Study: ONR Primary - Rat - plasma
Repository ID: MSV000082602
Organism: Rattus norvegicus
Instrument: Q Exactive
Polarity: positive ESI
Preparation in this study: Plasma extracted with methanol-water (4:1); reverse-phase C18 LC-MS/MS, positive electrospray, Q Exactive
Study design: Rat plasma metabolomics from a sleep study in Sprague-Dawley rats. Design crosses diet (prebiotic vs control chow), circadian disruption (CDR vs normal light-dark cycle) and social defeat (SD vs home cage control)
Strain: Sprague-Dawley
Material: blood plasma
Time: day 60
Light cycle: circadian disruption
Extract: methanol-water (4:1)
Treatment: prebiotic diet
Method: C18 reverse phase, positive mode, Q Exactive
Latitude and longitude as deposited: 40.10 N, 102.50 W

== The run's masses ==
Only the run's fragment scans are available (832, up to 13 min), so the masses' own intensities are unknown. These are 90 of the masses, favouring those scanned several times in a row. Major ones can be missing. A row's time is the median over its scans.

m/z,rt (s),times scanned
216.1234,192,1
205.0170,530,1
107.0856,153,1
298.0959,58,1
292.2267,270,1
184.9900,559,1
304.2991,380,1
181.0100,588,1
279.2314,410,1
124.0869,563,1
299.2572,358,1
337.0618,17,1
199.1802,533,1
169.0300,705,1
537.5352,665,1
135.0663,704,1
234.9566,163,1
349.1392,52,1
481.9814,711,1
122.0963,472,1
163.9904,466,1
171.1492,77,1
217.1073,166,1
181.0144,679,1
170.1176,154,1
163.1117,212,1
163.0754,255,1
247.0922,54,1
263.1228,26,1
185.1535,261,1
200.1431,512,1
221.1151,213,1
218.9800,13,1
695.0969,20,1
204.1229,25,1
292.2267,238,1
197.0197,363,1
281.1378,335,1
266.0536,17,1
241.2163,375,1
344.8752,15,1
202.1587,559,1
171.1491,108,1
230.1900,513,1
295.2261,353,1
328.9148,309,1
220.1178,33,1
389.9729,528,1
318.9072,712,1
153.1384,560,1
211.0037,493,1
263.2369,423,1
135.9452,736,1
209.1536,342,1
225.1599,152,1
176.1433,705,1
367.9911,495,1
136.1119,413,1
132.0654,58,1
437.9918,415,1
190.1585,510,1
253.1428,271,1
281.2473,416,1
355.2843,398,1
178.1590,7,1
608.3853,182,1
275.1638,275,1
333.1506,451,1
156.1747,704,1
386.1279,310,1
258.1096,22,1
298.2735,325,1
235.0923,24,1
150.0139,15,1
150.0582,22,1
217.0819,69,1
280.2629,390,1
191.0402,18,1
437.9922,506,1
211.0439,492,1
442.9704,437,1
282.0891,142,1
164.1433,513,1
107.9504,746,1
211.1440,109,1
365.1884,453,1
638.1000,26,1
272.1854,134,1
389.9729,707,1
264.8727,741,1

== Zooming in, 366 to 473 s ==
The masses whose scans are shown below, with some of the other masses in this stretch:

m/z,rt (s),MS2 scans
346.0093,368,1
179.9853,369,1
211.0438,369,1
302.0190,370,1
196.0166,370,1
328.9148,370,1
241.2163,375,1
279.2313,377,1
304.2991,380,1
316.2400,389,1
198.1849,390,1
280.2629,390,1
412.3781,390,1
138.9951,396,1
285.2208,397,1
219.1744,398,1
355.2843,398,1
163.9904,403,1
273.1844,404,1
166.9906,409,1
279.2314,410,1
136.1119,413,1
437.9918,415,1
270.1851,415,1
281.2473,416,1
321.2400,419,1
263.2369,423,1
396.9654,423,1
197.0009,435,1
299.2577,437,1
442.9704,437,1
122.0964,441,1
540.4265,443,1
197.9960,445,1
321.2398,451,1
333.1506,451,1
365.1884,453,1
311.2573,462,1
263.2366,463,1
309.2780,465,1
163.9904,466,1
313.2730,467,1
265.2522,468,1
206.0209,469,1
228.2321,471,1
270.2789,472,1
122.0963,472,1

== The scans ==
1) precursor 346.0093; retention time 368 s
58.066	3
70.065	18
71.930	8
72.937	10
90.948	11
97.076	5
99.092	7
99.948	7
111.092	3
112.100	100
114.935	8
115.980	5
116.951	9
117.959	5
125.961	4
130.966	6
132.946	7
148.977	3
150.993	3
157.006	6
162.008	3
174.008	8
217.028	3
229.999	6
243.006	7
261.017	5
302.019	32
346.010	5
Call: Probably not a sample metabolite as such: iron adduct ion, FeC10H14N2O8+.

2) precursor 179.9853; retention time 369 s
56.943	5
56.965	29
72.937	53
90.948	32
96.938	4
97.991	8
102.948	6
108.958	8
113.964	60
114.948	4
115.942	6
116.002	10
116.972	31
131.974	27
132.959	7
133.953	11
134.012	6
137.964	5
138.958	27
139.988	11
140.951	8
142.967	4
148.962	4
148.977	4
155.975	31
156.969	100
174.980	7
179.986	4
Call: Probably not a sample metabolite as such: iron adduct ion, FeC5H6N3O+.

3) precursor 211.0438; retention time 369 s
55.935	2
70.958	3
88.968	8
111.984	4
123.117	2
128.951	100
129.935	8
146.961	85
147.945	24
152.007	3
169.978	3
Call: Reads as inorganic or metal-containing ion.

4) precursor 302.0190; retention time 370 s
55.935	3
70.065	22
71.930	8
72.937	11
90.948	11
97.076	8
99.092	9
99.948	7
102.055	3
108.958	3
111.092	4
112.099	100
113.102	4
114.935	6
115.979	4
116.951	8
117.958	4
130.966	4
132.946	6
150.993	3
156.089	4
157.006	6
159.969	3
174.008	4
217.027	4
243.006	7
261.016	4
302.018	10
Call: No confident formula. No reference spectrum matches.

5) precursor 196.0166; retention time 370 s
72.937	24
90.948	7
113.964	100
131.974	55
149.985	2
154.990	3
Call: Reads as inorganic or metal-containing ion.

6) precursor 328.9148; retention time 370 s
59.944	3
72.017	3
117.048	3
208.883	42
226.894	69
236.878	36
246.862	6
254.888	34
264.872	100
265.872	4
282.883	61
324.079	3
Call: Reads as inorganic or metal-containing ion.

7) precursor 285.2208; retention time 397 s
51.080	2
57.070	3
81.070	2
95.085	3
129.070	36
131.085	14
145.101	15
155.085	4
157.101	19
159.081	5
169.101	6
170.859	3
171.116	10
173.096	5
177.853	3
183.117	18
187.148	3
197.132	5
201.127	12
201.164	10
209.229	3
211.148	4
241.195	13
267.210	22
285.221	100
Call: Composition C20H29O+; not identified further.
Peaks: 57.070 = C4H9+ | 81.070 = C6H9+ | 95.085 = C7H11+ | 129.070 = C10H9+ | 131.085 = C10H11+ | 145.101 = C11H13+ | 155.085 = C12H11+ | 157.101 = C12H13+ | 159.081 = C11H11O+ | 169.101 = C13H13+ | 171.116 = C13H15+ | 173.096 = C12H13O+ | 183.117 = C14H15+ | 187.148 = C14H19+ (loss of C6H10O) | 197.132 = C15H17+ (loss of C5H12O) | 201.127 = C14H17O+ (loss of C6H12) | 201.164 = C15H21+ (loss of C5H8O) | 211.148 = C16H19+ (loss of C4H10O) | 241.195 = C18H25+ (loss of C2H4O) | 267.210 = C20H27+ (loss of H2O) | 285.221 = C20H29O+ precursor

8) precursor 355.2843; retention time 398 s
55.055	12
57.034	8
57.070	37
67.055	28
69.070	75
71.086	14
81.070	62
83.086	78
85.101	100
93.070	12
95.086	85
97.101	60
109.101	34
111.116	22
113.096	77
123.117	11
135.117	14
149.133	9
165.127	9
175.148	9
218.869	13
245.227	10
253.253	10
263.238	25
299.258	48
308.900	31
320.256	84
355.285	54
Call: Composition C21H39O4+; not identified further.
Peaks: 55.055 = C4H7+ | 57.034 = C3H5O+ | 57.070 = C4H9+ | 67.055 = C5H7+ | 69.070 = C5H9+ | 71.086 = C5H11+ | 81.070 = C6H9+ | 83.086 = C6H11+ | 85.101 = C6H13+ | 93.070 = C7H9+ | 95.086 = C7H11+ | 97.101 = C7H13+ | 109.101 = C8H13+ | 111.116 = C8H15+ | 113.096 = C7H13O+ | 123.117 = C9H15+ | 135.117 = C10H15+ | 149.133 = C11H17+ | 165.127 = C11H17O+ | 175.148 = C13H19+ | 245.227 = C18H29+ | 253.253 = C17H33O+ | 299.258 = C18H35O3+ (loss of C3H4O) | 355.285 = C21H39O4+ precursor

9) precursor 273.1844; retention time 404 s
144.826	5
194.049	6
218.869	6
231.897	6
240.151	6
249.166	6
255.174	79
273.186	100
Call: Composition C18H25O2+; not identified further.
Peaks: 255.174 = C18H23O+ (loss of H2O) | 273.186 = C18H25O2+ precursor
Structure candidates for C18H24O2 [M+H]+, most likely first: Galaxolidone, CC1COC(=O)c2cc3c(cc21)C(C)(C)C(C)C3(C)C (50%) | not listed (50%)

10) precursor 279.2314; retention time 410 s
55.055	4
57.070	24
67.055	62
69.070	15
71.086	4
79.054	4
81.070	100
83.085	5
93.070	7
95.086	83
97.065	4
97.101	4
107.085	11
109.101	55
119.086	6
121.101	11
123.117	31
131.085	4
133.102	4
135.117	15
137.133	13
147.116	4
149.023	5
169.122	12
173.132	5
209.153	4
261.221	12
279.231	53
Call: Composition C18H31O2+; not identified further. Likely class: Fatty Acyls.
Peaks: 57.070 = C4H9+ | 67.055 = C5H7+ | 69.070 = C5H9+ | 71.086 = C5H11+ | 79.054 = C6H7+ | 81.070 = C6H9+ | 83.085 = C6H11+ | 93.070 = C7H9+ | 95.086 = C7H11+ | 97.101 = C7H13+ | 107.085 = C8H11+ | 109.101 = C8H13+ | 119.086 = C9H11+ | 121.101 = C9H13+ | 123.117 = C9H15+ | 131.085 = C10H11+ | 135.117 = C10H15+ | 137.133 = C10H17+ | 169.122 = C10H17O2+ | 261.221 = C18H29O+ (loss of H2O) | 279.231 = C18H31O2+ precursor

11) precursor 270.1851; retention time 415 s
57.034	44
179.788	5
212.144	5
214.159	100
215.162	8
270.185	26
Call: Ion C18H24NO+, likely [M+H]+ of C18H23NO; structure open.
Peaks: 57.034 = C3H5O+ | 212.144 = C15H18N+ (loss of C3H6O) | 214.159 = C15H20N+ (loss of C3H4O) | 270.185 = C18H24NO+ precursor

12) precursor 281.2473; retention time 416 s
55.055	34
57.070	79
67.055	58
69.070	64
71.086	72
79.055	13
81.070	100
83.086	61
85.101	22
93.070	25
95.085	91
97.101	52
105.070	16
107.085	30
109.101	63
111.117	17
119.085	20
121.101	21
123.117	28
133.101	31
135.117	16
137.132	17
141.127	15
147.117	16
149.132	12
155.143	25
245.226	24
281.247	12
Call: Composition C18H33O2+; not identified further. Likely class: Fatty Acyls.
Peaks: 55.055 = C4H7+ | 57.070 = C4H9+ | 67.055 = C5H7+ | 69.070 = C5H9+ | 71.086 = C5H11+ | 79.055 = C6H7+ | 81.070 = C6H9+ | 83.086 = C6H11+ | 85.101 = C6H13+ | 93.070 = C7H9+ | 95.085 = C7H11+ | 97.101 = C7H13+ | 105.070 = C8H9+ | 107.085 = C8H11+ | 109.101 = C8H13+ | 111.117 = C8H15+ | 119.085 = C9H11+ | 121.101 = C9H13+ | 123.117 = C9H15+ | 133.101 = C10H13+ | 135.117 = C10H15+ | 137.132 = C10H17+ | 141.127 = C9H17O+ | 147.117 = C11H15+ | 149.132 = C11H17+ | 155.143 = C10H19O+ | 245.226 = C18H29+ (loss of 2 H2O) | 281.247 = C18H33O2+ precursor

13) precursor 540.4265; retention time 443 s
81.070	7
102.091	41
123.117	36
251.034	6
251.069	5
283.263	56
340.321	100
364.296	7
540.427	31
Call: Ion C31H58NO6+, likely [M+H]+ of C31H57NO6; structure open. Likely class: Fatty Acyls.
Peaks: 81.070 = C6H9+ | 102.091 = C5H12NO+ | 123.117 = C9H15+ | 283.263 = C18H35O2+ | 340.321 = C21H42NO2+ | 540.427 = C31H58NO6+ precursor
Structure candidates for C31H57NO6 [M+H]+, most likely first: CCCCCCCCCCCCCCCC(=O)OCCN1C(C)(C)CC(OC(=O)CCC(=O)O)CC1(C)C (in silico) (23%) | not listed (77%)

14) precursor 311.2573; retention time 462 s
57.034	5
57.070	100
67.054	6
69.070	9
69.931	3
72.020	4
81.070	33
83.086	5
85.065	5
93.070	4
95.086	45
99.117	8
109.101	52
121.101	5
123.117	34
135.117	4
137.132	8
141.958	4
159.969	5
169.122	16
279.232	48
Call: Composition C19H35O3+; not identified further.
Peaks: 57.034 = C3H5O+ | 57.070 = C4H9+ | 67.054 = C5H7+ | 69.070 = C5H9+ | 81.070 = C6H9+ | 83.086 = C6H11+ | 85.065 = C5H9O+ | 95.086 = C7H11+ | 99.117 = C7H15+ | 109.101 = C8H13+ | 121.101 = C9H13+ | 123.117 = C9H15+ | 135.117 = C10H15+ | 137.132 = C10H17+ | 169.122 = C10H17O2+ | 279.232 = C18H31O2+ (loss of CH4O)

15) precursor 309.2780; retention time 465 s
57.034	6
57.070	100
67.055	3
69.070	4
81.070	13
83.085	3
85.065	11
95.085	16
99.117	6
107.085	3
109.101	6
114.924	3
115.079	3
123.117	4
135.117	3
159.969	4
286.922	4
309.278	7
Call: Tentative composition C20H37O2+.
Peaks: 57.034 = C3H5O+ | 57.070 = C4H9+ | 69.070 = C5H9+ | 81.070 = C6H9+ | 85.065 = C5H9O+ | 95.085 = C7H11+ | 99.117 = C7H15+ | 109.101 = C8H13+ | 309.278 = C20H37O2+ precursor

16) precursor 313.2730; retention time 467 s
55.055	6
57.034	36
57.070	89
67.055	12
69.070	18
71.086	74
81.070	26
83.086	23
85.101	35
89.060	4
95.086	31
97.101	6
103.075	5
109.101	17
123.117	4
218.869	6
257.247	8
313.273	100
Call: Composition C19H37O3+; not identified further. Likely class: Glycerolipids.
Peaks: 55.055 = C4H7+ | 57.034 = C3H5O+ | 57.070 = C4H9+ | 67.055 = C5H7+ | 69.070 = C5H9+ | 71.086 = C5H11+ | 81.070 = C6H9+ | 83.086 = C6H11+ | 85.101 = C6H13+ | 95.086 = C7H11+ | 97.101 = C7H13+ | 103.075 = C5H11O2+ | 109.101 = C8H13+ | 123.117 = C9H15+ | 257.247 = C16H33O2+ (loss of C3H4O) | 313.273 = C19H37O3+ precursor

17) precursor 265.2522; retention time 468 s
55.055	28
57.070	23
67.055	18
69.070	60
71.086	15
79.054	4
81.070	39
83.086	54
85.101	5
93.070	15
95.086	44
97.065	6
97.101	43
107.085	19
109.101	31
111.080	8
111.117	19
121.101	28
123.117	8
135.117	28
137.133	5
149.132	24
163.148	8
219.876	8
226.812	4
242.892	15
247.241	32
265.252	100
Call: Composition C18H33O+; not identified further. Likely class: Fatty Acyls.
Peaks: 55.055 = C4H7+ | 57.070 = C4H9+ | 67.055 = C5H7+ | 69.070 = C5H9+ | 71.086 = C5H11+ | 79.054 = C6H7+ | 81.070 = C6H9+ | 83.086 = C6H11+ | 85.101 = C6H13+ | 93.070 = C7H9+ | 95.086 = C7H11+ | 97.065 = C6H9O+ | 97.101 = C7H13+ | 107.085 = C8H11+ | 109.101 = C8H13+ | 111.080 = C7H11O+ | 111.117 = C8H15+ | 121.101 = C9H13+ | 123.117 = C9H15+ | 135.117 = C10H15+ | 137.133 = C10H17+ | 149.132 = C11H17+ | 163.148 = C12H19+ | 247.241 = C18H31+ (loss of H2O) | 265.252 = C18H33O+ precursor

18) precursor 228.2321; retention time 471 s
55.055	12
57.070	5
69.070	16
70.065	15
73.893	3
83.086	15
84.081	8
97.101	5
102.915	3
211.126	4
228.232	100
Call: Ion C14H30NO+, likely [M+H]+ of C14H29NO; structure open.
Peaks: 55.055 = C4H7+ | 57.070 = C4H9+ | 69.070 = C5H9+ | 70.065 = C4H8N+ | 83.086 = C6H11+ | 84.081 = C5H10N+ | 97.101 = C7H13+ | 228.232 = C14H30NO+ precursor

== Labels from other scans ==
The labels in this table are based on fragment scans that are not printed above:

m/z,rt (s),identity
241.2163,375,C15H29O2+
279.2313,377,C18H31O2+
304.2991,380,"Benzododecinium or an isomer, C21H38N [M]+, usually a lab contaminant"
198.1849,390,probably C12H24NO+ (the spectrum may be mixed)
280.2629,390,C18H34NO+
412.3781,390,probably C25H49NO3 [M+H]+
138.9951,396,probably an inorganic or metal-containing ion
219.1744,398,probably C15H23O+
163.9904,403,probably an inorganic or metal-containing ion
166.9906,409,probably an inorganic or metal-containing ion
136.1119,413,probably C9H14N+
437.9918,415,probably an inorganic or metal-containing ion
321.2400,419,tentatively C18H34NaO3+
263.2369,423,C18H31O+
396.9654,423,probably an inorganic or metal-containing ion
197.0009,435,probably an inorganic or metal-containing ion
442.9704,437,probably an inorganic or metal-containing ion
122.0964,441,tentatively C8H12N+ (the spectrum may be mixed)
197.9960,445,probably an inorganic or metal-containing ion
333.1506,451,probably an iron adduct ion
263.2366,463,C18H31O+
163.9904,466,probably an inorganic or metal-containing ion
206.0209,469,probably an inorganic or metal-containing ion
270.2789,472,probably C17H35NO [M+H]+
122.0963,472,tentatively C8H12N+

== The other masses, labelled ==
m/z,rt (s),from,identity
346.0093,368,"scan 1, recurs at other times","probably an iron adduct ion (perhaps background, or a peak's tail)"
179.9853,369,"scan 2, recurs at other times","probably an iron adduct ion (perhaps background, or a peak's tail)"
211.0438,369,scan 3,probably an inorganic or metal-containing ion
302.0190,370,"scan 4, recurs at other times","unassigned (perhaps background, or a peak's tail)"
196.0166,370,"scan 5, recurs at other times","probably an inorganic or metal-containing ion (perhaps background, or a peak's tail)"
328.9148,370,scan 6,probably an inorganic or metal-containing ion
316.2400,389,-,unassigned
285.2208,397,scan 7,C20H29O+
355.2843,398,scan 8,C21H39O4+
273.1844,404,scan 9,C18H25O2+
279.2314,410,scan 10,C18H31O2+
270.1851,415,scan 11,probably C18H23NO [M+H]+
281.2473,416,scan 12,C18H33O2+
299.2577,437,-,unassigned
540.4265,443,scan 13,probably C31H57NO6 [M+H]+
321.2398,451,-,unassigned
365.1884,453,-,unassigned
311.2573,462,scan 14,C19H35O3+
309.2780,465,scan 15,tentatively C20H37O2+
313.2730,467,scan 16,C19H37O3+
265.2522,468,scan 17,C18H33O+
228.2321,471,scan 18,probably C14H29NO [M+H]+